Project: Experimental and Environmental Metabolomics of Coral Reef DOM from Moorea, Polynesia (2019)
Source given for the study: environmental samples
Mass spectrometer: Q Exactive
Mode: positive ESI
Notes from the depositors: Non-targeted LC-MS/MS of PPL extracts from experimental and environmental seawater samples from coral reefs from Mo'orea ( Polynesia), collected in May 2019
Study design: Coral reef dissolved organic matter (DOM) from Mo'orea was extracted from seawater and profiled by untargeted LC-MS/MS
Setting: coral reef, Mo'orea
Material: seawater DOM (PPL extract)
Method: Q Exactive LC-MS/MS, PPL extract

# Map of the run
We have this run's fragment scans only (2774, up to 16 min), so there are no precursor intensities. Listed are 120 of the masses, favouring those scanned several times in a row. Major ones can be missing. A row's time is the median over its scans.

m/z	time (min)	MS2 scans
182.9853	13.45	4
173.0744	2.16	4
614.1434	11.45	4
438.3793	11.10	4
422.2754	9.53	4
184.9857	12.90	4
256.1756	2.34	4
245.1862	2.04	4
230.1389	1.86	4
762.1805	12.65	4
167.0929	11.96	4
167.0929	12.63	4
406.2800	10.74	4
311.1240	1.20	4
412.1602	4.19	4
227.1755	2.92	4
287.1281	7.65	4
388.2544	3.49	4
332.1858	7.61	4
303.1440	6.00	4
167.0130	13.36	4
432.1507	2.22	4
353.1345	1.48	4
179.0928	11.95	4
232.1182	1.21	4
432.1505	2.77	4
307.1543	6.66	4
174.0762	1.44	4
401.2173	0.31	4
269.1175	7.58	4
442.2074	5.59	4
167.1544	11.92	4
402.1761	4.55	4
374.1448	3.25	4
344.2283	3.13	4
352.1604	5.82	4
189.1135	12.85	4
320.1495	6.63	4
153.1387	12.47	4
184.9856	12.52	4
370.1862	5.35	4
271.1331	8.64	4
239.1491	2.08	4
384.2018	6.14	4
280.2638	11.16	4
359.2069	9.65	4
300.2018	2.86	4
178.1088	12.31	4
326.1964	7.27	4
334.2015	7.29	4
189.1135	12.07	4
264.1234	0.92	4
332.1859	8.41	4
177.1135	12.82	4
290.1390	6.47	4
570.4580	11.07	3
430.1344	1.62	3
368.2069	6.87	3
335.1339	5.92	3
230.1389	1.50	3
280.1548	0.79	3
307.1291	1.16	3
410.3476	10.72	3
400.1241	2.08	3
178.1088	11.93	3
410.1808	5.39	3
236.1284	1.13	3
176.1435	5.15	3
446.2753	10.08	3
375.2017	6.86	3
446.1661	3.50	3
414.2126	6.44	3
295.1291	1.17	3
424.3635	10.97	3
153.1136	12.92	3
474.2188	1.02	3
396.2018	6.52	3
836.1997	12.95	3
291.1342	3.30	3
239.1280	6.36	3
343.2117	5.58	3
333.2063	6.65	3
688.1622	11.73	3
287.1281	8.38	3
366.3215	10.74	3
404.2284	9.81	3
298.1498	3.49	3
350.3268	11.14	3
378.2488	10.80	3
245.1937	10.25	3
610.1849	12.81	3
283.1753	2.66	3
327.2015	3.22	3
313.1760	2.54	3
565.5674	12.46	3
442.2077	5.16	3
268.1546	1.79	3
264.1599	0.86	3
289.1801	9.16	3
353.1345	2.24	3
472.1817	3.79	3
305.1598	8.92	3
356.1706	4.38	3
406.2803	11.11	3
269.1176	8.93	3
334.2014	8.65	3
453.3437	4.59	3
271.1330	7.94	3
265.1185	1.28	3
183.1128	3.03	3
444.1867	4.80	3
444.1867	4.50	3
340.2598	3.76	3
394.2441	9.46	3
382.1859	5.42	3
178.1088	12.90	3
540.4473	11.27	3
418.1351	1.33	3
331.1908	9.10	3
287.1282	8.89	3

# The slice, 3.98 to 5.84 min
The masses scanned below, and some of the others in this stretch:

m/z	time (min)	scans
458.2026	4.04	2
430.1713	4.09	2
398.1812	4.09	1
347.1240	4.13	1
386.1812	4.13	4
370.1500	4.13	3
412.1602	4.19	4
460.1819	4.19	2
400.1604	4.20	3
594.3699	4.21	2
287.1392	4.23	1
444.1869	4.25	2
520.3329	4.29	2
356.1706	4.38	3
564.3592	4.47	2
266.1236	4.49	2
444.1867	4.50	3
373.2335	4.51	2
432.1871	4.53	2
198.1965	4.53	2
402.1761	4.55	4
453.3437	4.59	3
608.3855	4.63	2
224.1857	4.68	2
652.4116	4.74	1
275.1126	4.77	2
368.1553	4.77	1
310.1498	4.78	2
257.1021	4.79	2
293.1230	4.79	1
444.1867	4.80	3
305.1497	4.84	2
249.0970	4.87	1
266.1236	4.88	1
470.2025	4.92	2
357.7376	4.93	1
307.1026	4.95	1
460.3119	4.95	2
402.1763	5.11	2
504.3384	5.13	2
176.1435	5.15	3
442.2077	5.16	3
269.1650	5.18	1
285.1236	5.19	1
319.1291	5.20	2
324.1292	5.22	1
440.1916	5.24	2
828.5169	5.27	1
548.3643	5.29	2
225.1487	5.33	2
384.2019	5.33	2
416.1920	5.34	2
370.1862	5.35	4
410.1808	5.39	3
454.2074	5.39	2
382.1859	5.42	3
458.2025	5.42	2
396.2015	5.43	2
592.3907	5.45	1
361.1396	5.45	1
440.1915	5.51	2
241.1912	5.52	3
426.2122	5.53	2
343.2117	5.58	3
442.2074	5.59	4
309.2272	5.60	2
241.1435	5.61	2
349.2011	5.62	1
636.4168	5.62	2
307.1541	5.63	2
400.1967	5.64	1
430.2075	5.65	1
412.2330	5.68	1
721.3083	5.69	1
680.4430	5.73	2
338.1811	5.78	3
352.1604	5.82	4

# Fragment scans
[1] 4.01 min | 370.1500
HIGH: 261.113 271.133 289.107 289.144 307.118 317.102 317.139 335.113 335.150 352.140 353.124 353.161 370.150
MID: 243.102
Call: The ion is C17H24NO8+.
Peaks:
243.102 = C15H15O3+
261.113 = C15H17O4+
289.107 = C16H17O5+
307.118 = C16H19O6+ (CH5NO2 lost)
317.102 = C17H17O6+ (2 H2O + NH3 lost)
335.113 = C17H19O7+ (H2O + NH3 lost)
352.140 = C17H22NO7+ (H2O lost)
353.124 = C17H21O8+ (NH3 lost)
370.150 = C17H24NO8+ precursor

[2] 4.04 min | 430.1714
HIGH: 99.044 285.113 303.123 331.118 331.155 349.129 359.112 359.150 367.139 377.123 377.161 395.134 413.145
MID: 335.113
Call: C19H28NO10+; most likely C19H24O10 as [M+NH4]+. No structure assigned.
Peaks:
99.044 = C5H7O2+
285.113 = C17H17O4+
303.123 = C17H19O5+
331.118 = C18H19O6+
335.113 = C17H19O7+
349.129 = C18H21O7+
359.112 = C19H19O7+
367.139 = C18H23O8+ (CH5NO2 lost)
377.123 = C19H21O8+ (2 H2O + NH3 lost)
395.134 = C19H23O9+ (H2O + NH3 lost)
413.145 = C19H25O10+ (NH3 lost)

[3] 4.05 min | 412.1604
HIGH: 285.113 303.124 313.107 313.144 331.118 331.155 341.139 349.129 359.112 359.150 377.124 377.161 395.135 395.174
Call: C19H26NO9+; most likely C19H22O9 as [M+NH4]+. No structure assigned.
Peaks:
285.113 = C17H17O4+
303.124 = C17H19O5+
313.107 = C18H17O5+
331.118 = C18H19O6+
349.129 = C18H21O7+ (CH5NO2 lost)
359.112 = C19H19O7+ (2 H2O + NH3 lost)
377.124 = C19H21O8+ (H2O + NH3 lost)
395.135 = C19H23O9+ (NH3 lost)

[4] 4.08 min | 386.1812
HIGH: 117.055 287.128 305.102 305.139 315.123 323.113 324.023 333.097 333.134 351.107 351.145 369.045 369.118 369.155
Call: C18H28NO8+; most likely C18H24O8 as [M+NH4]+. No structure assigned.
Peaks:
117.055 = C5H9O3+
287.128 = C17H19O4+
305.102 = C16H17O6+
305.139 = C17H21O5+
315.123 = C18H19O5+
323.113 = C16H19O7+
333.134 = C18H21O6+ (2 H2O + NH3 lost)
351.145 = C18H23O7+ (H2O + NH3 lost)
369.155 = C18H25O8+ (NH3 lost)

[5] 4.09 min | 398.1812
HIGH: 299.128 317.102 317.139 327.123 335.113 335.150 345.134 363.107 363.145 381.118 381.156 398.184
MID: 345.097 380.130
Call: C19H28NO8+; most likely C19H24O8 as [M+NH4]+. No structure assigned.
Peaks:
299.128 = C18H19O4+
317.102 = C17H17O6+
317.139 = C18H21O5+
327.123 = C19H19O5+
335.113 = C17H19O7+
335.150 = C18H23O6+ (CH5NO2 lost)
345.134 = C19H21O6+ (2 H2O + NH3 lost)
363.145 = C19H23O7+ (H2O + NH3 lost)
398.184 = C19H28NO8+ precursor

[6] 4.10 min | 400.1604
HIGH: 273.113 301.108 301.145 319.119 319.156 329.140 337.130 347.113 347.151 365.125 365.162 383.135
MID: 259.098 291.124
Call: C18H26NO9+; most likely C18H22O9 as [M+NH4]+. No structure assigned.
Peaks:
273.113 = C16H17O4+
291.124 = C16H19O5+
301.108 = C17H17O5+
347.113 = C18H19O7+ (2 H2O + NH3 lost)
365.125 = C18H21O8+ (H2O + NH3 lost)
383.135 = C18H23O9+ (NH3 lost)

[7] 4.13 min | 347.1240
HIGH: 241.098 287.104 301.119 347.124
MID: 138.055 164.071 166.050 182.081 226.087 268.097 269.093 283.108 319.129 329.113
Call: C17H19N2O6+; most likely C17H18N2O6 as [M+H]+. No structure assigned.
Peaks:
138.055 = C7H8NO2+
164.071 = C9H10NO2+
166.050 = C8H8NO3+
182.081 = C9H12NO3+
226.087 = C14H12NO2+
241.098 = C14H13N2O2+
268.097 = C16H14NO3+ (CH5NO3 lost)
269.093 = C15H13N2O3+ (C2H6O3 lost)
283.108 = C16H15N2O3+ (CH2O2 + H2O lost)
287.104 = C15H15N2O4+ (C2H4O2 lost)
301.119 = C16H17N2O4+ (CH2O2 lost)
319.129 = C16H19N2O5+ (CO lost)
329.113 = C17H17N2O5+ (H2O lost)
347.124 = C17H19N2O6+ precursor

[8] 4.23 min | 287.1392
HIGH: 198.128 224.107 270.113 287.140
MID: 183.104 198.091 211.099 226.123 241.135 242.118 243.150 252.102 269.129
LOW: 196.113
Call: C16H19N2O3+; most likely C16H18N2O3 as [M+H]+. No structure assigned.
Peaks:
196.113 = C14H14N+ (C2H5NO3 lost)
198.091 = C13H12NO+ (C3H7NO2 lost)
198.128 = C14H16N+ (C2H3NO3 lost)
224.107 = C15H14NO+ (CH5NO2 lost)
226.123 = C15H16NO+ (CH3NO2 lost)
242.118 = C15H16NO2+ (CH3NO lost)
243.150 = C15H19N2O+ (CO2 lost)
252.102 = C16H14NO2+ (H2O + NH3 lost)
269.129 = C16H17N2O2+ (H2O lost)
270.113 = C16H16NO3+ (NH3 lost)
287.140 = C16H19N2O3+ precursor

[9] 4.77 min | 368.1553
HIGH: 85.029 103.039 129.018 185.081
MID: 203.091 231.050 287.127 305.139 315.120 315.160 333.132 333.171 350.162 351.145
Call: Tentative composition C14H26NO10+.
Peaks:
85.029 = C4H5O2+
103.039 = C4H7O3+
129.018 = C5H5O4+
185.081 = C9H13O4+
203.091 = C9H15O5+

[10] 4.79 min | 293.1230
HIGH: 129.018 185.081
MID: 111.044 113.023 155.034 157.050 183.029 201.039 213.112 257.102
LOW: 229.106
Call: Tentative composition C12H21O8+.
Peaks:
111.044 = C6H7O2+
113.023 = C5H5O3+
129.018 = C5H5O4+
155.034 = C7H7O4+
157.050 = C7H9O4+
185.081 = C9H13O4+
213.112 = C11H17O4+ (CH4O4 lost)
257.102 = C12H17O6+ (2 H2O lost)

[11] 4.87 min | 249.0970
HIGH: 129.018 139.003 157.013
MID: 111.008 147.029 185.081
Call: [M+H]+ of C10H16O7; a weak lead is 2-(2-butoxy-2-oxoethyl)-2-hydroxybutanedioic acid, CCCCOC(=O)CC(O)(CC(=O)O)C(=O)O or something close to it. Likely class: Carboxylic acids and derivatives.
Peaks:
111.008 = C5H3O3+
129.018 = C5H5O4+
147.029 = C5H7O5+
185.081 = C9H13O4+ (CH2O2 + H2O lost)
Structure candidates for C10H16O7 [M+H]+, most likely first:
2-(2-butoxy-2-oxoethyl)-2-hydroxybutanedioic acid, CCCCOC(=O)CC(O)(CC(=O)O)C(=O)O: 0.28
something else: 0.72

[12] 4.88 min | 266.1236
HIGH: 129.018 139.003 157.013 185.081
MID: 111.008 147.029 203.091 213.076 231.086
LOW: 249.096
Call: Appears at about the same time as scan 11, and the two masses fit one molecule, C10H16O7, as [M+H]+ there and [M+NH4]+ here. So this ion is probably C10H20NO7+.
Peaks:
111.008 = C5H3O3+
129.018 = C5H5O4+
147.029 = C5H7O5+
185.081 = C9H13O4+
203.091 = C9H15O5+ (CH5NO2 lost)
213.076 = C10H13O5+ (2 H2O + NH3 lost)
231.086 = C10H15O6+ (H2O + NH3 lost)

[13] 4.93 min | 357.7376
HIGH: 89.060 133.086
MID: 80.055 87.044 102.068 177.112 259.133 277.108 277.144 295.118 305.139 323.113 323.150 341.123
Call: Fragments with one fitting formula: 133.086 C6H13O3+, 89.060 C4H9O2+, 87.044 C4H7O2+.

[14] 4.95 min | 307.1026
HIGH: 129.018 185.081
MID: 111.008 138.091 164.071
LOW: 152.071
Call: C12H19O9+; most likely C12H18O9 as [M+H]+. No structure assigned. Likely class: Carboxylic acids and derivatives.
Peaks:
111.008 = C5H3O3+
129.018 = C5H5O4+
185.081 = C9H13O4+
Structure candidates for C12H18O9 [M+H]+, most likely first:
CCCCOC(=O)OC(=O)CC(O)(CC(=O)O)C(=O)OC: 0.15
something else: 0.85

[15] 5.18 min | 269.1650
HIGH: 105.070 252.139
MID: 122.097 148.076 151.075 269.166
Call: C17H21N2O+; most likely C17H20N2O as [M+H]+. No structure assigned.
Peaks:
105.070 = C8H9+
122.097 = C8H12N+
148.076 = C9H10NO+
252.139 = C17H18NO+ (NH3 lost)
269.166 = C17H21N2O+ precursor
Structure candidates for C17H20N2O [M+H]+, most likely first:
2-(2-aminoethyl)-N-(2-phenylethyl)benzamide, NCCc1ccccc1C(=O)NCCc1ccccc1: 0.32
2-[2-(aminomethyl)phenyl]-N-(2-phenylethyl)acetamide, NCc1ccccc1CC(=O)NCCc1ccccc1: 0.04
something else: 0.64

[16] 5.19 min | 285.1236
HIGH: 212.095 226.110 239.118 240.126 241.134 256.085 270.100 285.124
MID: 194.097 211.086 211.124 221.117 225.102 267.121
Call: C16H17N2O3+; most likely C16H16N2O3 as [M+H]+. No structure assigned.
Peaks:
194.097 = C14H12N+ (C2H5NO3 lost)
211.086 = C13H11N2O+ (C3H6O2 lost)
211.124 = C14H15N2+ (C2H2O3 lost)
212.095 = C13H12N2O+•
225.102 = C14H13N2O+ (C2H4O2 lost)
226.110 = C14H14N2O+•
239.118 = C15H15N2O+ (CH2O2 lost)
240.126 = C15H16N2O+•
241.134 = C15H17N2O+ (CO2 lost)
256.085 = C14H12N2O3+•
270.100 = C15H14N2O3+•
285.124 = C16H17N2O3+ precursor

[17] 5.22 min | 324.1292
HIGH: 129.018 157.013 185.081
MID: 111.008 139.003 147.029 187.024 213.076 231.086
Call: C12H22NO9+; most likely C12H18O9 as [M+NH4]+. No structure assigned. Likely class: Carboxylic acids and derivatives.
Peaks:
111.008 = C5H3O3+
129.018 = C5H5O4+
147.029 = C5H7O5+
157.013 = C6H5O5+
185.081 = C9H13O4+
213.076 = C10H13O5+
231.086 = C10H15O6+ (C2H7NO3 lost)

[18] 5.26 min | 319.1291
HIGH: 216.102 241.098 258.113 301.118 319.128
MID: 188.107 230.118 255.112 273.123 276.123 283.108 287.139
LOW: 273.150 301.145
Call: The ion is C16H19N2O5+.
Peaks:
188.107 = C12H14NO+
216.102 = C13H14NO2+
230.118 = C14H16NO2+ (C2H3NO3 lost)
241.098 = C14H13N2O2+ (C2H6O3 lost)
255.112 = C15H15N2O2+ (CH2O2 + H2O lost)
258.113 = C15H16NO3+ (CH3NO2 lost)
273.123 = C15H17N2O3+ (CH2O2 lost)
276.123 = C15H18NO4+ (HNCO lost)
283.108 = C16H15N2O3+ (2 H2O lost)
301.118 = C16H17N2O4+ (H2O lost)
319.128 = C16H19N2O5+ precursor

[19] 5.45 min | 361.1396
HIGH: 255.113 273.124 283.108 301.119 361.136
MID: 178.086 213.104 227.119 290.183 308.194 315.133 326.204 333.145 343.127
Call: C18H21N2O6+; most likely C18H20N2O6 as [M+H]+. No structure assigned.
Peaks:
178.086 = C10H12NO2+
227.119 = C14H15N2O+
255.113 = C15H15N2O2+
273.124 = C15H17N2O3+ (C3H4O3 lost)
283.108 = C16H15N2O3+ (C2H6O3 lost)
301.119 = C16H17N2O4+ (C2H4O2 lost)
333.145 = C17H21N2O5+ (CO lost)
361.136 = C18H21N2O6+ precursor
Structure candidates for C18H20N2O6 [M+H]+, most likely first:
CC1=C(CCC(=O)O)C(=Cc2[nH]c(C=O)c(C)c2CCC(=O)O)NC1=O (in silico): 0.09
Cc1c(-c2[nH]c(C=O)c(CCC(=O)O)c2C)[nH]c(C=O)c1CCC(=O)O (in silico): 0.03
Cc1c(C=O)[nH]c(-c2[nH]c(C=O)c(C)c2CCC(=O)O)c1CCC(=O)O (in silico): 0.03
something else: 0.85

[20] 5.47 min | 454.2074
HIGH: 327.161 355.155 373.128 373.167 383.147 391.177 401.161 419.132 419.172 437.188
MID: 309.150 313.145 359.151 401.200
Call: C22H32NO9+; most likely C22H28O9 as [M+NH4]+. No structure assigned.

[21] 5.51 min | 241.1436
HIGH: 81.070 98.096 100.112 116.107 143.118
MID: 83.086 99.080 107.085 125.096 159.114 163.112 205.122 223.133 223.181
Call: The ion is C13H21O4+. A better scan would help confirm this.

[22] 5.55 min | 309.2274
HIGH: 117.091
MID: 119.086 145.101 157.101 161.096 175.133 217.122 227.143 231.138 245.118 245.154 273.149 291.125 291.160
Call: Tentative composition C15H33O6+.
Peaks:
117.091 = C6H13O2+
119.086 = C9H11+
145.101 = C11H13+
157.101 = C12H13+
161.096 = C11H13O+
175.133 = C9H19O3+
Structure candidates for C15H32O6 [M+H]+, most likely first:
PPG (5), CC(O)COC(C)COC(C)COC(C)COC(C)CO: 0.18
CC(O)COC(C)COCC(C)OCC(C)OCC(C)O: 0.05
CC(O)COCC(C)OC(C)COCC(C)OC(C)CO: 0.04
something else: 0.73

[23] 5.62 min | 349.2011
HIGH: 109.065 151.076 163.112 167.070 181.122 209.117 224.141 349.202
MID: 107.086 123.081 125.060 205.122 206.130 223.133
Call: The ion is C20H29O5+.
Peaks:
107.086 = C8H11+
109.065 = C7H9O+
123.081 = C8H11O+
125.060 = C7H9O2+
151.076 = C9H11O2+
163.112 = C11H15O+
167.070 = C9H11O3+
181.122 = C11H17O2+
205.122 = C13H17O2+
206.130 = C13H18O2+•
209.117 = C12H17O3+
223.133 = C13H19O3+
224.141 = C13H20O3+•
349.202 = C20H29O5+ precursor

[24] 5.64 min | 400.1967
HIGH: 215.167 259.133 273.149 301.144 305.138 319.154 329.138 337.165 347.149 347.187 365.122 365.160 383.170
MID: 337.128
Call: The ion is C19H30NO8+.
Peaks:
215.167 = C15H21N+•
259.133 = C16H19O3+
273.149 = C17H21O3+
301.144 = C18H21O4+
305.138 = C17H21O5+
319.154 = C18H23O5+
329.138 = C19H21O5+
337.128 = C17H21O7+
337.165 = C18H25O6+ (CH5NO2 lost)
347.149 = C19H23O6+ (2 H2O + NH3 lost)
365.160 = C19H25O7+ (H2O + NH3 lost)
383.170 = C19H27O8+ (NH3 lost)

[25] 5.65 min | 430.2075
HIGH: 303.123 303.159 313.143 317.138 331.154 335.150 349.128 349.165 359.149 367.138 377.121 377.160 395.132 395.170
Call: C20H32NO9+; most likely C20H28O9 as [M+NH4]+. No structure assigned.
Peaks:
303.123 = C17H19O5+
303.159 = C18H23O4+
313.143 = C19H21O4+
317.138 = C18H21O5+
331.154 = C19H23O5+
335.150 = C18H23O6+
349.128 = C18H21O7+
349.165 = C19H25O6+
359.149 = C20H23O6+
367.138 = C18H23O8+
377.160 = C20H25O7+ (2 H2O + NH3 lost)
395.170 = C20H27O8+ (H2O + NH3 lost)

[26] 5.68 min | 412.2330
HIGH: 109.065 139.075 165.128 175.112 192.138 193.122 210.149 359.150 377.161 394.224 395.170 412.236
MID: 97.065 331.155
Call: Tentative composition C21H34NO7+.
Peaks:
97.065 = C6H9O+
109.065 = C7H9O+
139.075 = C8H11O2+
165.128 = C11H17O+
175.112 = C12H15O+
192.138 = C12H18NO+
193.122 = C12H17O2+
210.149 = C12H20NO2+
331.155 = C19H23O5+
394.224 = C21H32NO6+ (H2O lost)
412.236 = C21H34NO7+ precursor

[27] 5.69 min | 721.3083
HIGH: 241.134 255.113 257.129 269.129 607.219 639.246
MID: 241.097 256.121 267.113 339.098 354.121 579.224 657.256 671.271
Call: Tentative formulas, best first: C38H49N4O6S2+, score 0.28.

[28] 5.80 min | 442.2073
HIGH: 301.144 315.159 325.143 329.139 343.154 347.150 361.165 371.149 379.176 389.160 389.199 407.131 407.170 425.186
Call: C21H32NO9+; most likely C21H28O9 as [M+NH4]+. No structure assigned.
Peaks:
301.144 = C18H21O4+
315.159 = C19H23O4+
325.143 = C20H21O4+
329.139 = C19H21O5+
343.154 = C20H23O5+
347.150 = C19H23O6+
361.165 = C20H25O6+
371.149 = C21H23O6+
379.176 = C20H27O7+ (CH5NO2 lost)
389.160 = C21H25O7+ (2 H2O + NH3 lost)
407.170 = C21H27O8+ (H2O + NH3 lost)

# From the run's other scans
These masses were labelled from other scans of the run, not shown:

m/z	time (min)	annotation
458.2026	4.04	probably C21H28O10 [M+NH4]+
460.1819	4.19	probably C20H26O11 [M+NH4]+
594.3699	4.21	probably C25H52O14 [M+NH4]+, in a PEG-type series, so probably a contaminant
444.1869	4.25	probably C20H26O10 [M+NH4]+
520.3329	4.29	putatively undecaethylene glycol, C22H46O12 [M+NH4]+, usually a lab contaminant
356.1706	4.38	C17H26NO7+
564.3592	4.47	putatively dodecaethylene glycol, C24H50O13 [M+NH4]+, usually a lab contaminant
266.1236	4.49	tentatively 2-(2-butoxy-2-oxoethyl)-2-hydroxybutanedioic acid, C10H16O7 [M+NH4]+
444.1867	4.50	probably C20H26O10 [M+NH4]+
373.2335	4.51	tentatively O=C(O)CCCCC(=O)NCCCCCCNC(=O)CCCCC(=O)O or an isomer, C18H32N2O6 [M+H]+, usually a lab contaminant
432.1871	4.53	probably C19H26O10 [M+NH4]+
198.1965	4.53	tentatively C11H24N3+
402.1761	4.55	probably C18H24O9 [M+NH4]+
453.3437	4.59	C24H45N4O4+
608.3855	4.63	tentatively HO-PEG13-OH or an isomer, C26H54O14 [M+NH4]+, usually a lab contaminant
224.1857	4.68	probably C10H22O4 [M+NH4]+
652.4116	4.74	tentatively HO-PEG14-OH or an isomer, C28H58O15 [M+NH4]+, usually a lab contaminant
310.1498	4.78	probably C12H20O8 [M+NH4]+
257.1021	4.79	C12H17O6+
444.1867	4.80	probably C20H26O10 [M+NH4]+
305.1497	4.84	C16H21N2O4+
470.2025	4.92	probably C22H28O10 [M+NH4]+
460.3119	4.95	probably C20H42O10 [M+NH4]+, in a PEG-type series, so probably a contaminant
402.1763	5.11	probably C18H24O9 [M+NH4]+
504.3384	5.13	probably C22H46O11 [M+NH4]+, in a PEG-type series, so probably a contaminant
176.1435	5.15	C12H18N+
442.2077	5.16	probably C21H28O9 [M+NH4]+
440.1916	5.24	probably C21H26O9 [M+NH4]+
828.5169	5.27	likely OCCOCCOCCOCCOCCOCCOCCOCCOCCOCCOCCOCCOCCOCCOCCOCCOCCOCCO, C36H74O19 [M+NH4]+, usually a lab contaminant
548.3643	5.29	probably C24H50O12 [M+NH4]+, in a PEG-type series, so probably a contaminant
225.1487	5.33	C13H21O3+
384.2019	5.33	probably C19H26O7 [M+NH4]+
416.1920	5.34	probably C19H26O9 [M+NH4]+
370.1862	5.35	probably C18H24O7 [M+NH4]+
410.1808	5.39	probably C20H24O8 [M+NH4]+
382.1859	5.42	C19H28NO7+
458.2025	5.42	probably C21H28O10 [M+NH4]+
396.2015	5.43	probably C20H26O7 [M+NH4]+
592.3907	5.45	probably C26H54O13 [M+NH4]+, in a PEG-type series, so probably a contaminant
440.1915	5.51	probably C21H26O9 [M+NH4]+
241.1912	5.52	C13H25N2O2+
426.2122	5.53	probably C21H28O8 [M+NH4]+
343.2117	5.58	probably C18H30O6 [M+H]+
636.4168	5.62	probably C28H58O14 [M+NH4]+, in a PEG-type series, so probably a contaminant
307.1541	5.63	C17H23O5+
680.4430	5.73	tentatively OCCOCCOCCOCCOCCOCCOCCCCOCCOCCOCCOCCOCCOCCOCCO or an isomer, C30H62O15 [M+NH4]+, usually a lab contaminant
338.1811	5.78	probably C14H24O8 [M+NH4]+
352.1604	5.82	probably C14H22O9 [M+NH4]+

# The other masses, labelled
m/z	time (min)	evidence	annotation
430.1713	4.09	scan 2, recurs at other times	probably C19H24O10 [M+NH4]+ (perhaps background, or a peak's tail)
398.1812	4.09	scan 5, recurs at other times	probably C19H24O8 [M+NH4]+ (perhaps background, or a peak's tail)
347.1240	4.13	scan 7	probably C17H18N2O6 [M+H]+
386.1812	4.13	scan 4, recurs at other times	probably C18H24O8 [M+NH4]+ (perhaps background, or a peak's tail)
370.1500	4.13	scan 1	C17H24NO8+
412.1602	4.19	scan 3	probably C19H22O9 [M+NH4]+
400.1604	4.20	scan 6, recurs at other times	probably C18H22O9 [M+NH4]+ (perhaps background, or a peak's tail)
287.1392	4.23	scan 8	probably C16H18N2O3 [M+H]+
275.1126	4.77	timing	probably [M+H-H2O]+ of the molecule that gives 310.1498 (C12H20O8)
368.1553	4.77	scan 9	tentatively C14H26NO10+
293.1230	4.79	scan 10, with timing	probably [M+H]+ of the molecule that gives 310.1498 (C12H20O8)
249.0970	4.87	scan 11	tentatively 2-(2-butoxy-2-oxoethyl)-2-hydroxybutanedioic acid or an isomer, C10H16O7 [M+H]+
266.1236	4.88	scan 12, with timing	probably [M+NH4]+ of the molecule that gives 249.0970 (C10H16O7)
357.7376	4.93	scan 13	unknown
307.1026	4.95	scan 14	probably C12H18O9 [M+H]+
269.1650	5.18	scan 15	probably C17H20N2O [M+H]+
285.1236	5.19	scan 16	probably C16H16N2O3 [M+H]+
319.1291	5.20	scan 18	C16H19N2O5+
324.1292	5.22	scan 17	probably C12H18O9 [M+NH4]+
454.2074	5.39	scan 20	probably C22H28O9 [M+NH4]+
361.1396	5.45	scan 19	probably C18H20N2O6 [M+H]+
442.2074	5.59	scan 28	probably C21H28O9 [M+NH4]+
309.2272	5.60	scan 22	tentatively C15H33O6+
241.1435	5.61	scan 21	probably C13H21O4+
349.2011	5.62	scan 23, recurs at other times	C20H29O5+ (perhaps background, or a peak's tail)
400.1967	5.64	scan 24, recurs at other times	C19H30NO8+ (perhaps background, or a peak's tail)
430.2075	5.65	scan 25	probably C20H28O9 [M+NH4]+
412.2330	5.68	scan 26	tentatively C21H34NO7+
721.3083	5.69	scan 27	unknown

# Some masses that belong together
- At 4.78 min, 3 masses probably come from one molecule, C12H20O8: 310.1498 [M+NH4]+, 293.1230 [M+H]+ and 275.1126 [M+H-H2O]+.
- At 4.87 min, 2 masses probably come from one molecule, tentatively 2-(2-butoxy-2-oxoethyl)-2-hydroxybutanedioic acid or an isomer (C10H16O7): 249.0970 [M+H]+ and 266.1236 [M+NH4]+.